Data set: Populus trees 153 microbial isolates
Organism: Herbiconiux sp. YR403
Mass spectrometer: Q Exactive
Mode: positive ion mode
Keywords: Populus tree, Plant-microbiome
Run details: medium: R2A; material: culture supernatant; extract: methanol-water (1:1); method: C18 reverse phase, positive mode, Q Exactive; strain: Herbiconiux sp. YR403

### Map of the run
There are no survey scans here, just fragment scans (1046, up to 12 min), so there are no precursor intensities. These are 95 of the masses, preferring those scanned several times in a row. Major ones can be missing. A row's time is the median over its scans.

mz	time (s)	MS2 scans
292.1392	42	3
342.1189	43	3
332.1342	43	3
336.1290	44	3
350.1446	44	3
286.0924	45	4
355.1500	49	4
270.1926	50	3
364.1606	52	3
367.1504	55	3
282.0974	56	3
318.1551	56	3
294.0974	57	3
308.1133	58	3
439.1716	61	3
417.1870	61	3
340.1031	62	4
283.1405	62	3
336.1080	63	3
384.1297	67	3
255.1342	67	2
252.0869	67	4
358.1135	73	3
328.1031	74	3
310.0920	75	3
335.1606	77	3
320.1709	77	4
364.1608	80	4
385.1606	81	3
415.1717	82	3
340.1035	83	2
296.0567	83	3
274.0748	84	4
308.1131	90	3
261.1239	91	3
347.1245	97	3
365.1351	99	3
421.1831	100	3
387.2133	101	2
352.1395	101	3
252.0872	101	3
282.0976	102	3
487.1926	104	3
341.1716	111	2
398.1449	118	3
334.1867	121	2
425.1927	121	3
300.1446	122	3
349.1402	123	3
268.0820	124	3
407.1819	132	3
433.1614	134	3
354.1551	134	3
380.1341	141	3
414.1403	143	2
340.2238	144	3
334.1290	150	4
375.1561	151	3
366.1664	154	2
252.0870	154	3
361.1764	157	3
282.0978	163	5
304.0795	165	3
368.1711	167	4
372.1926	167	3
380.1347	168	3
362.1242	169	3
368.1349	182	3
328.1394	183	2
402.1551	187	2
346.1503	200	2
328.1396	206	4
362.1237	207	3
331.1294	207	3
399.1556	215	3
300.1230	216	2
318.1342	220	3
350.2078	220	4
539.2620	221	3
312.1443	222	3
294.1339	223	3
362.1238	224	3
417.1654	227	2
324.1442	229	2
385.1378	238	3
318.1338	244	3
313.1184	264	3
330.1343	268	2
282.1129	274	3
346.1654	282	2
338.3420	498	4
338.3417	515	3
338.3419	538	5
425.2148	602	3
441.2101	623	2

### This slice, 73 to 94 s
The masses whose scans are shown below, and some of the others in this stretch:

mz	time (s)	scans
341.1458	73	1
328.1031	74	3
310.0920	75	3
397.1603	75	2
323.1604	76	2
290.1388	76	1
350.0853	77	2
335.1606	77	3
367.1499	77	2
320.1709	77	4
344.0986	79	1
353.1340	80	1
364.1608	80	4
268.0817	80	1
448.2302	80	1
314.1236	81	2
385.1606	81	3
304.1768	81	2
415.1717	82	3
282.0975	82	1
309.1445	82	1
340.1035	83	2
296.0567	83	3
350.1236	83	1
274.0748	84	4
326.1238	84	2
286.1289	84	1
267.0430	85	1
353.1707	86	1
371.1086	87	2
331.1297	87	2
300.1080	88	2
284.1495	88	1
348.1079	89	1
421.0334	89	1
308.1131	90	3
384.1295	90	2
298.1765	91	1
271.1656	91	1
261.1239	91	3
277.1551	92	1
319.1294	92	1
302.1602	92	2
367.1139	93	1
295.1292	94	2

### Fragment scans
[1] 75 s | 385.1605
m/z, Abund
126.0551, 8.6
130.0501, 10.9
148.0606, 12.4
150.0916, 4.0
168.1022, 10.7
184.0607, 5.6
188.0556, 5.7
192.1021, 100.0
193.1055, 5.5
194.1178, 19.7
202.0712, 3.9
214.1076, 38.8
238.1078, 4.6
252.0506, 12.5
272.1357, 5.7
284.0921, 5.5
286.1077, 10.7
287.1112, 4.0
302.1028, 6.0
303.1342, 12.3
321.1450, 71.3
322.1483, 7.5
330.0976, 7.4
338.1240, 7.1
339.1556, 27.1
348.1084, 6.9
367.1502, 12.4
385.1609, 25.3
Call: Likely formula C17H24N2O8 ([M+H]+, ion C17H25N2O8+). (p = 0.95).
Assigned peaks: 385.1609 C17H25N2O8+ precursor; 367.1502 C17H23N2O7+; 339.1556 C16H23N2O6+; 338.1240 C16H20NO7+; 321.1450 C16H21N2O5+; 303.1342 C16H19N2O4+; 302.1028 C16H16NO5+; 286.1077 C16H16NO4+; 284.0921 C16H14NO4+; 252.0506 C11H10NO6+; 238.1078 C12H16NO4+; 214.1076 C10H16NO4+; 194.1178 C11H16NO2+; 192.1021 C11H14NO2+; 188.0556 C7H10NO5+; 184.0607 C8H10NO4+; 168.1022 C9H14NO2+; 150.0916 C9H12NO+; 148.0606 C5H10NO4+; 130.0501 C5H8NO3+

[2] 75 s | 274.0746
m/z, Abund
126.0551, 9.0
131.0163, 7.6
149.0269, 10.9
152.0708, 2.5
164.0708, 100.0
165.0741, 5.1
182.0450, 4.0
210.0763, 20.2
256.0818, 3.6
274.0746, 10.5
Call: Likely formula C11H15NO5S ([M+H]+, ion C11H16NO5S+). (p = 0.95). Likely class: Carboxylic acids and derivatives.
Assigned peaks: 274.0746 C11H16NO5S+ precursor; 210.0763 C10H12NO4+; 182.0450 C8H8NO4+; 164.0708 C9H10NO2+; 149.0269 C5H9O3S+; 131.0163 C5H7O2S+

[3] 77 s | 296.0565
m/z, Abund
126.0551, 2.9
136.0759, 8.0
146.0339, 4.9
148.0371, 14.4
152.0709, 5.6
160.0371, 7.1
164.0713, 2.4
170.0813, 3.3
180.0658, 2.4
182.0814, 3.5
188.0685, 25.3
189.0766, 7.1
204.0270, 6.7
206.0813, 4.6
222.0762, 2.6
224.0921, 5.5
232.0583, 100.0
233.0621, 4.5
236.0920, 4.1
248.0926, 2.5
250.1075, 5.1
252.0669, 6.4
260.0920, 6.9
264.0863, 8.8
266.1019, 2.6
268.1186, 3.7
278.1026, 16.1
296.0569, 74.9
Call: Appears at about the same time as scan 2, and the two masses fit one molecule, C11H15NO5S, as [M+H]+ there and [M+Na]+ here. That would make the ion C11H15NNaO5S+.
Assigned peaks: 296.0569 C11H15NNaO5S+ precursor; 252.0669 C10H15NNaO3S+; 232.0583 C10H11NNaO4+; 224.0921 C11H14NO4+; 206.0813 C11H12NO3+; 204.0270 C8H7NNaO4+; 189.0766 C8H13O5+; 188.0685 C9H11NNaO2+; 160.0371 C7H7NNaO2+; 152.0709 C8H10NO2+; 148.0371 C6H7NNaO2+; 136.0759 C8H10NO+

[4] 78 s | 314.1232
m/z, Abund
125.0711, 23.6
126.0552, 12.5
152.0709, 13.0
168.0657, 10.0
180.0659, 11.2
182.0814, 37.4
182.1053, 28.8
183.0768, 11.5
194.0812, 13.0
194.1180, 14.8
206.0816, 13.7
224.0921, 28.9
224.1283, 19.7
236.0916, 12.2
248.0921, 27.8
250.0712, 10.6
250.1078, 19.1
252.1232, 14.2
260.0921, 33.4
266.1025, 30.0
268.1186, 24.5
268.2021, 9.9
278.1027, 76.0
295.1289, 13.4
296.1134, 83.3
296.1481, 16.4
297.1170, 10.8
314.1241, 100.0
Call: Ion formula C14H20NO7+; adduct and structure open. (p = 1.00).
Assigned peaks: 314.1241 C14H20NO7+ precursor; 296.1134 C14H18NO6+; 278.1027 C14H16NO5+; 268.1186 C13H18NO5+; 266.1025 C13H16NO5+; 260.0921 C14H14NO4+; 252.1232 C13H18NO4+; 250.1078 C13H16NO4+; 250.0712 C12H12NO5+; 248.0921 C13H14NO4+; 236.0916 C12H14NO4+; 224.1283 C12H18NO3+; 224.0921 C11H14NO4+; 206.0816 C11H12NO3+; 194.1180 C11H16NO2+; 194.0812 C10H12NO3+; 182.0814 C9H12NO3+; 180.0659 C9H10NO3+; 168.0657 C8H10NO3+; 152.0709 C8H10NO2+

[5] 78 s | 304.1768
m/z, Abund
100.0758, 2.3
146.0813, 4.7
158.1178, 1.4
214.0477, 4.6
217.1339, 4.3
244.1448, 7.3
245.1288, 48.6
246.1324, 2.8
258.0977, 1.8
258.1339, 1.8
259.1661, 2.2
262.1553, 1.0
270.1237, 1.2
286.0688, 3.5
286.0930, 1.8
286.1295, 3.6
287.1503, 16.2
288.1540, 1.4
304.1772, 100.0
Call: Tentatively N=C(N)NCCCC1NC(=O)C(Cc2ccccc2)NC1=O or a related isomer (C15H21N5O2, [M+H]+). (p = 0.64). Likely class: Carboxylic acids and derivatives.
Assigned peaks: 304.1772 C15H22N5O2+ precursor; 287.1503 C15H19N4O2+; 245.1288 C14H17N2O2+; 244.1448 C14H18N3O+; 217.1339 C13H17N2O+; 100.0758 C5H10NO+

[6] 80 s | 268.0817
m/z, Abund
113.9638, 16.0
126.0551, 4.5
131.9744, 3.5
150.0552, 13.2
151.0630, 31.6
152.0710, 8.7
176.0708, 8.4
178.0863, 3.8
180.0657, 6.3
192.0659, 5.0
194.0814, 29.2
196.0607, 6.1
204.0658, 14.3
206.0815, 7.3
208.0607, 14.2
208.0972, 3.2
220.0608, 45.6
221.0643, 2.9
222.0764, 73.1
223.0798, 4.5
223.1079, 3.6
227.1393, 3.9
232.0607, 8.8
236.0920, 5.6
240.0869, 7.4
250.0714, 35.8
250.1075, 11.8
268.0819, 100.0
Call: Ion formula C12H14NO6+; adduct and structure open. (p = 0.99).
Assigned peaks: 268.0819 C12H14NO6+ precursor; 250.0714 C12H12NO5+; 240.0869 C11H14NO5+; 232.0607 C12H10NO4+; 222.0764 C11H12NO4+; 220.0608 C11H10NO4+; 208.0607 C10H10NO4+; 206.0815 C11H12NO3+; 204.0658 C11H10NO3+; 196.0607 C9H10NO4+; 194.0814 C10H12NO3+; 192.0659 C10H10NO3+; 180.0657 C9H10NO3+; 178.0863 C10H12NO2+; 176.0708 C10H10NO2+; 152.0710 C8H10NO2+; 151.0630 C8H9NO2+•; 150.0552 C8H8NO2+

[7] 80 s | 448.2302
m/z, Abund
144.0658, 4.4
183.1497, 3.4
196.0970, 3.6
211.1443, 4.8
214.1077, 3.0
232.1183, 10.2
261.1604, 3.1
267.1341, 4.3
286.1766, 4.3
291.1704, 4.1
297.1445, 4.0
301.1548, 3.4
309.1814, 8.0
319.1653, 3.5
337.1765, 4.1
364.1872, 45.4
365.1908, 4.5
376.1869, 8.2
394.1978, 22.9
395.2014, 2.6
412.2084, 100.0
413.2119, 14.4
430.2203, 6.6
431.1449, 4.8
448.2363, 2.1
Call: Likely formula C19H33N3O9 ([M+H]+, ion C19H34N3O9+). (p = 0.96). Likely class: Carboxylic acids and derivatives.
Assigned peaks: 430.2203 C19H32N3O8+; 412.2084 C19H30N3O7+; 394.1978 C19H28N3O6+; 376.1869 C19H26N3O5+; 364.1872 C18H26N3O5+; 337.1765 C17H25N2O5+; 309.1814 C16H25N2O4+; 297.1445 C14H21N2O5+; 291.1704 C16H23N2O3+; 286.1766 C13H24N3O4+; 267.1341 C13H19N2O4+; 232.1183 C10H18NO5+; 211.1443 C11H19N2O2+; 144.0658 C6H10NO3+

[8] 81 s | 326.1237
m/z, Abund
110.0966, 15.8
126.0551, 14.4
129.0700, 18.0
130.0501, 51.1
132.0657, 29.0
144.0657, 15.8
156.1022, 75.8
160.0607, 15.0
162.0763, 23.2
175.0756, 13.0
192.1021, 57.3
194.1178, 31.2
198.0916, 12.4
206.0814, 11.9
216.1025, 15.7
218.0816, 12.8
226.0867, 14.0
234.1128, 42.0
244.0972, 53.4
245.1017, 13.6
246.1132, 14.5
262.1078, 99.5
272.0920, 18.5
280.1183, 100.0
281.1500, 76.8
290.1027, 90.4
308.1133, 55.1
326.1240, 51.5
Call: Ion formula C15H20NO7+; adduct and structure open. (p = 1.00). Likely class: Carboxylic acids and derivatives.
Assigned peaks: 326.1240 C15H20NO7+ precursor; 308.1133 C15H18NO6+; 290.1027 C15H16NO5+; 280.1183 C14H18NO5+; 272.0920 C15H14NO4+; 262.1078 C14H16NO4+; 246.1132 C14H16NO3+; 244.0972 C14H14NO3+; 234.1128 C13H16NO3+; 226.0867 C14H12NO2+; 218.0816 C12H12NO3+; 216.1025 C13H14NO2+; 206.0814 C11H12NO3+; 198.0916 C13H12NO+; 194.1178 C11H16NO2+; 192.1021 C11H14NO2+; 175.0756 C11H11O2+; 162.0763 C6H12NO4+; 160.0607 C6H10NO4+; 156.1022 C8H14NO2+; 144.0657 C6H10NO3+; 132.0657 C5H10NO3+; 130.0501 C5H8NO3+; 129.0700 C10H9+; 110.0966 C7H12N+

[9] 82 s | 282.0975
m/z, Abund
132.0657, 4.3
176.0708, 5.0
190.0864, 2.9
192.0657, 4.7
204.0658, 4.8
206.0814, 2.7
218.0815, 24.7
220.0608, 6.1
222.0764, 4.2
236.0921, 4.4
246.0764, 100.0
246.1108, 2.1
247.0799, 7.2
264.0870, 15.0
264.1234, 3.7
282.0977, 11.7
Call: Ion formula C13H16NO6+; adduct and structure open. (p = 1.00).
Assigned peaks: 282.0977 C13H16NO6+ precursor; 264.0870 C13H14NO5+; 246.0764 C13H12NO4+; 236.0921 C12H14NO4+; 222.0764 C11H12NO4+; 220.0608 C11H10NO4+; 218.0815 C12H12NO3+; 204.0658 C11H10NO3+; 192.0657 C10H10NO3+; 176.0708 C10H10NO2+; 132.0657 C5H10NO3+

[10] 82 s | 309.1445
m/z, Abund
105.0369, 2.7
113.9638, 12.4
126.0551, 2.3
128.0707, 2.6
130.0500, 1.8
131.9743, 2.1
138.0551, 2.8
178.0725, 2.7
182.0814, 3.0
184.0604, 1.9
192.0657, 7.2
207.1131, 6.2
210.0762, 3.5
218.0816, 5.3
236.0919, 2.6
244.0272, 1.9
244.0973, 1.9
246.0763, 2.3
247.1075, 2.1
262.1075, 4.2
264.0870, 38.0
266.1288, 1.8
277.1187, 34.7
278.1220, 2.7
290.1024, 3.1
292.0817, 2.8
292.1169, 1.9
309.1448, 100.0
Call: Ion formula probably C15H21N2O5+. (p = 0.86).
Assigned peaks: 309.1448 C15H21N2O5+ precursor; 277.1187 C14H17N2O4+; 264.0870 C13H14NO5+; 262.1075 C14H16NO4+; 247.1075 C13H15N2O3+; 246.0763 C13H12NO4+; 244.0973 C14H14NO3+; 236.0919 C12H14NO4+; 218.0816 C12H12NO3+; 210.0762 C10H12NO4+; 207.1131 C11H15N2O2+; 192.0657 C10H10NO3+; 184.0604 C8H10NO4+; 182.0814 C9H12NO3+; 138.0551 C7H8NO2+; 130.0500 C5H8NO3+; 128.0707 C6H10NO2+

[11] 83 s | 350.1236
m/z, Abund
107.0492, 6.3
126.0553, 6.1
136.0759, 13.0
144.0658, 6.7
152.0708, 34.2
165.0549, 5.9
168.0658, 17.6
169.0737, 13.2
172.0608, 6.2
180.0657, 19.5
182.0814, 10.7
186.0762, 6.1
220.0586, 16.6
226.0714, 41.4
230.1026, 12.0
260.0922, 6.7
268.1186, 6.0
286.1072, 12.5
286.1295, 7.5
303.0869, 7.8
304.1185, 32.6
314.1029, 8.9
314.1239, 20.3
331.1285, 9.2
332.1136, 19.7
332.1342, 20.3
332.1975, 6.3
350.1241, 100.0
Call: Likely formula C17H19NO7 ([M+H]+, ion C17H20NO7+). (p = 0.92).
Assigned peaks: 350.1241 C17H20NO7+ precursor; 332.1136 C17H18NO6+; 314.1029 C17H16NO5+; 304.1185 C16H18NO5+; 303.0869 C16H15O6+; 286.1072 C16H16NO4+; 268.1186 C13H18NO5+; 260.0922 C14H14NO4+; 230.1026 C10H16NO5+; 226.0714 C10H12NO5+; 186.0762 C8H12NO4+; 182.0814 C9H12NO3+; 180.0657 C9H10NO3+; 172.0608 C7H10NO4+; 169.0737 C8H11NO3+•; 168.0658 C8H10NO3+; 165.0549 C9H9O3+; 152.0708 C8H10NO2+; 144.0658 C6H10NO3+; 136.0759 C8H10NO+; 107.0492 C7H7O+

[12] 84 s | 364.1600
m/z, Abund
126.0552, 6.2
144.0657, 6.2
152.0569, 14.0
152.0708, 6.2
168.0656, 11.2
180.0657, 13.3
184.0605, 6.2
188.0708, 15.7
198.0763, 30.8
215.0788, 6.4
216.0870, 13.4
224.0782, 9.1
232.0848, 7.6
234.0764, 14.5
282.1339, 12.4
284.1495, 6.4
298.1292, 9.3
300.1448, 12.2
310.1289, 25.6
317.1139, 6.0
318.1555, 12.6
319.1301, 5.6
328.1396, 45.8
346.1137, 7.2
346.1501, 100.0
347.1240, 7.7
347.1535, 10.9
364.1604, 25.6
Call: Ion formula probably C15H26NO9+. Another ion of the same compound would help confirm this. (p = 0.60).
Assigned peaks: 364.1604 C15H26NO9+ precursor; 346.1501 C15H24NO8+; 328.1396 C15H22NO7+; 318.1555 C14H24NO7+; 310.1289 C15H20NO6+; 300.1448 C14H22NO6+; 298.1292 C14H20NO6+; 284.1495 C14H22NO5+; 282.1339 C14H20NO5+; 234.0764 C12H12NO4+; 216.0870 C9H14NO5+; 198.0763 C9H12NO4+; 188.0708 C11H10NO2+; 184.0605 C8H10NO4+; 180.0657 C9H10NO3+; 168.0656 C8H10NO3+; 152.0708 C8H10NO2+; 144.0657 C6H10NO3+

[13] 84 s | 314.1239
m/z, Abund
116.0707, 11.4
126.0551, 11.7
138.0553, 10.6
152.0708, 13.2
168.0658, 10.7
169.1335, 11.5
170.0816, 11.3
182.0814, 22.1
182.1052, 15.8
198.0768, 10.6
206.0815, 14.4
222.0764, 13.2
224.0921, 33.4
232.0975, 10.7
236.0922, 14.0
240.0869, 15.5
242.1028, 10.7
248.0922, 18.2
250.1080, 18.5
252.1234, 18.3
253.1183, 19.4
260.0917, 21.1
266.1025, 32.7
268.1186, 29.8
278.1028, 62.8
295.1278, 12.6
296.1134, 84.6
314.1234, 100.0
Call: Ion formula C14H20NO7+; adduct and structure open. (p = 1.00).
Assigned peaks: 314.1234 C14H20NO7+ precursor; 296.1134 C14H18NO6+; 278.1028 C14H16NO5+; 268.1186 C13H18NO5+; 266.1025 C13H16NO5+; 260.0917 C14H14NO4+; 252.1234 C13H18NO4+; 250.1080 C13H16NO4+; 248.0922 C13H14NO4+; 242.1028 C11H16NO5+; 240.0869 C11H14NO5+; 236.0922 C12H14NO4+; 232.0975 C13H14NO3+; 224.0921 C11H14NO4+; 222.0764 C11H12NO4+; 206.0815 C11H12NO3+; 198.0768 C9H12NO4+; 182.0814 C9H12NO3+; 170.0816 C8H12NO3+; 168.0658 C8H10NO3+; 152.0708 C8H10NO2+; 138.0553 C7H8NO2+; 116.0707 C5H10NO2+

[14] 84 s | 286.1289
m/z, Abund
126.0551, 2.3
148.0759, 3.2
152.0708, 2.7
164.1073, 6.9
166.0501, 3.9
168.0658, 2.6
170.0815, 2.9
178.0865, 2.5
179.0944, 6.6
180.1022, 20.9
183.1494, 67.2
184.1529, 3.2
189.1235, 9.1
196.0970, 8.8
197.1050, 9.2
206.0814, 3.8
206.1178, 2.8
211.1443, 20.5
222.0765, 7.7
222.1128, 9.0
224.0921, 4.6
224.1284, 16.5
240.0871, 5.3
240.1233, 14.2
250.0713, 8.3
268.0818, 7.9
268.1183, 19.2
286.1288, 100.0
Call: Precursor loses H2O to 268.1183, CH2O2 to 240.1233, CH2O2 + H2O to 222.1128. By mass alone: 164.1073 C10H14NO+.

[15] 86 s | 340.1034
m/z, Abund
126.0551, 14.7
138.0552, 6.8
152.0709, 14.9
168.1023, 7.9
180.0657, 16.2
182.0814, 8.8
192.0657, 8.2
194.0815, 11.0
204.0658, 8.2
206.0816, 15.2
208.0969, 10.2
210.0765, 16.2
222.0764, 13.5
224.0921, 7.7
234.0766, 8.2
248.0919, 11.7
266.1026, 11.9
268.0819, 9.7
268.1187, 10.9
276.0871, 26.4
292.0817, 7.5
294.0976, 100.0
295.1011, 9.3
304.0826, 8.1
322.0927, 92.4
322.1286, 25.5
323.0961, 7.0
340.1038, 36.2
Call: Likely formula C15H17NO8 ([M+H]+, ion C15H18NO8+). (p = 0.84).
Assigned peaks: 340.1038 C15H18NO8+ precursor; 322.0927 C15H16NO7+; 304.0826 C15H14NO6+; 294.0976 C14H16NO6+; 292.0817 C14H14NO6+; 276.0871 C14H14NO5+; 268.1187 C13H18NO5+; 268.0819 C12H14NO6+; 266.1026 C13H16NO5+; 248.0919 C13H14NO4+; 234.0766 C12H12NO4+; 224.0921 C11H14NO4+; 222.0764 C11H12NO4+; 210.0765 C10H12NO4+; 208.0969 C11H14NO3+; 206.0816 C11H12NO3+; 204.0658 C11H10NO3+; 194.0815 C10H12NO3+; 192.0657 C10H10NO3+; 182.0814 C9H12NO3+; 180.0657 C9H10NO3+; 168.1023 C9H14NO2+; 152.0709 C8H10NO2+; 138.0552 C7H8NO2+

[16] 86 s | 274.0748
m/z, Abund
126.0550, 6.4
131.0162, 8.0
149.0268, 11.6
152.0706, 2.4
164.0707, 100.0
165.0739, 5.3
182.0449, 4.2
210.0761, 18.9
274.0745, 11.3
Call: Likely formula C11H15NO5S ([M+H]+, ion C11H16NO5S+). (p = 0.95). Likely class: Carboxylic acids and derivatives.
Assigned peaks: 274.0745 C11H16NO5S+ precursor; 210.0761 C10H12NO4+; 182.0449 C8H8NO4+; 164.0707 C9H10NO2+; 149.0268 C5H9O3S+; 131.0162 C5H7O2S+

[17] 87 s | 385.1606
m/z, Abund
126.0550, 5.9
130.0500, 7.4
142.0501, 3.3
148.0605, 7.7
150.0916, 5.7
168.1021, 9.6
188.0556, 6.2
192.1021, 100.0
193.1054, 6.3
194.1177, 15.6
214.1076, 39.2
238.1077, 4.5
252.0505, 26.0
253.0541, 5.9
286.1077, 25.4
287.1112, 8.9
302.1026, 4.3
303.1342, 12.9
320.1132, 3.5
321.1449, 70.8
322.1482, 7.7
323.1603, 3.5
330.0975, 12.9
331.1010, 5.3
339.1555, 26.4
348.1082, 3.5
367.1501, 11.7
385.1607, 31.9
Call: Likely formula C17H24N2O8 ([M+H]+, ion C17H25N2O8+). (p = 0.96). Likely class: Carboxylic acids and derivatives.
Assigned peaks: 385.1607 C17H25N2O8+ precursor; 367.1501 C17H23N2O7+; 339.1555 C16H23N2O6+; 321.1449 C16H21N2O5+; 303.1342 C16H19N2O4+; 302.1026 C16H16NO5+; 286.1077 C16H16NO4+; 252.0505 C11H10NO6+; 238.1077 C12H16NO4+; 214.1076 C10H16NO4+; 194.1177 C11H16NO2+; 192.1021 C11H14NO2+; 188.0556 C7H10NO5+; 168.1021 C9H14NO2+; 150.0916 C9H12NO+; 148.0605 C5H10NO4+; 130.0500 C5H8NO3+

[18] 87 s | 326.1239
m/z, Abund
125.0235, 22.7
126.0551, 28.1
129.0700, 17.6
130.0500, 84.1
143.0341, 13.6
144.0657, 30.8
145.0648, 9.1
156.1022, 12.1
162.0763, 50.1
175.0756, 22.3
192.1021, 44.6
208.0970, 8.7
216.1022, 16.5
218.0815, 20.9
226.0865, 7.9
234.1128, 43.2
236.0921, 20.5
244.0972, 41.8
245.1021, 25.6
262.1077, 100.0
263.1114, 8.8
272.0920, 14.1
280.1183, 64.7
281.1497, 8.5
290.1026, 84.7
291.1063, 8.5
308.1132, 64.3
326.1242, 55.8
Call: Likely formula C15H19NO7 ([M+H]+, ion C15H20NO7+). (p = 0.95). Likely class: Carboxylic acids and derivatives.
Assigned peaks: 326.1242 C15H20NO7+ precursor; 308.1132 C15H18NO6+; 290.1026 C15H16NO5+; 280.1183 C14H18NO5+; 272.0920 C15H14NO4+; 262.1077 C14H16NO4+; 245.1021 C11H17O6+; 244.0972 C14H14NO3+; 236.0921 C12H14NO4+; 234.1128 C13H16NO3+; 226.0865 C14H12NO2+; 218.0815 C12H12NO3+; 216.1022 C13H14NO2+; 208.0970 C11H14NO3+; 192.1021 C11H14NO2+; 175.0756 C11H11O2+; 162.0763 C6H12NO4+; 156.1022 C8H14NO2+; 145.0648 C10H9O+; 144.0657 C6H10NO3+; 143.0341 C6H7O4+; 130.0500 C5H8NO3+; 129.0700 C10H9+; 125.0235 C6H5O3+

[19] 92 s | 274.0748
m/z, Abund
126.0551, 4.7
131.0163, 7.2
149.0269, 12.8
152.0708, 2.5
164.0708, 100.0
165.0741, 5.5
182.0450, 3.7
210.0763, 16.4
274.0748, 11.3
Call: Likely formula C11H15NO5S ([M+H]+, ion C11H16NO5S+). (p = 0.95). Likely class: Carboxylic acids and derivatives.
Assigned peaks: 274.0748 C11H16NO5S+ precursor; 210.0763 C10H12NO4+; 164.0708 C9H10NO2+; 149.0269 C5H9O3S+; 131.0163 C5H7O2S+

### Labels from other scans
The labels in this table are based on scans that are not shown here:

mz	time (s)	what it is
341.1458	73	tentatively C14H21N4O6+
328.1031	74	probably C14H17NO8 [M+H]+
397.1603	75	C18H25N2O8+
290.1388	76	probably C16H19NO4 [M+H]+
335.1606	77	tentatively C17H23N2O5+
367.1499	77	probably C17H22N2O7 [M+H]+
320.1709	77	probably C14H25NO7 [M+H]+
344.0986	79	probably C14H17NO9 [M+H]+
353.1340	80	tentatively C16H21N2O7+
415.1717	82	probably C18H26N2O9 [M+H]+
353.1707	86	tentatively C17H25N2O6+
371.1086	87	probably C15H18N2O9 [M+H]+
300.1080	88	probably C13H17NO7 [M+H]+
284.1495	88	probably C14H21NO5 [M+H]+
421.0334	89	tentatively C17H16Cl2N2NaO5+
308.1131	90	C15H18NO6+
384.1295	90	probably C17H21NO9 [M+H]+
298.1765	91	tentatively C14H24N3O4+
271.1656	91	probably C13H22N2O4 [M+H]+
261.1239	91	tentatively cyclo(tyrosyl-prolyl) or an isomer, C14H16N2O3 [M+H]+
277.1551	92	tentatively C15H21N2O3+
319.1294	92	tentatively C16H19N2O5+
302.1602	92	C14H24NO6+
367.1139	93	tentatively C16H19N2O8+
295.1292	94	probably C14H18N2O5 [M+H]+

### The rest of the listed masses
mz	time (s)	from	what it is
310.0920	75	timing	probably [M+H-H2O]+ of the molecule that gives 328.1031 (C14H17NO8)
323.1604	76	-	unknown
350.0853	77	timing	probably [M+Na]+ of the molecule that gives 328.1031 (C14H17NO8)
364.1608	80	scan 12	tentatively C15H26NO9+
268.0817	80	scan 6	C12H14NO6+
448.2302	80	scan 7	probably C19H33N3O9 [M+H]+
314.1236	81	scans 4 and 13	C14H20NO7+
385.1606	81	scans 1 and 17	probably C17H24N2O8 [M+H]+
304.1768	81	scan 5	tentatively N=C(N)NCCCC1NC(=O)C(Cc2ccccc2)NC1=O or an isomer, C15H21N5O2 [M+H]+
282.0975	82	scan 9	C13H16NO6+
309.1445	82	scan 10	tentatively C15H21N2O5+
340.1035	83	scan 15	probably C15H17NO8 [M+H]+
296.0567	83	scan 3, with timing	probably [M+Na]+ of the molecule that gives 274.0748 (C11H15NO5S)
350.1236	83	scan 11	probably C17H19NO7 [M+H]+
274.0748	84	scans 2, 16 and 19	probably C11H15NO5S [M+H]+
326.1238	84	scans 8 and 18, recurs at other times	probably C15H19NO7 [M+H]+ (perhaps background, or a peak's tail)
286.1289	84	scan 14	unknown
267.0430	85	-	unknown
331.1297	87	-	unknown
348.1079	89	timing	probably [M+H-2H2O]+ of the molecule that gives 384.1295 (C17H21NO9)

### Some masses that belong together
- At 74 s, 3 masses probably come from one molecule, C14H17NO8: 328.1031 [M+H]+, 350.0853 [M+Na]+ and 310.0920 [M+H-H2O]+.
- At 84 s, 2 masses probably come from one molecule, C11H15NO5S: 274.0748 [M+H]+ and 296.0567 [M+Na]+.
- At 90 s, 2 masses probably come from one molecule, C17H21NO9: 384.1295 [M+H]+ and 348.1079 [M+H-2H2O]+.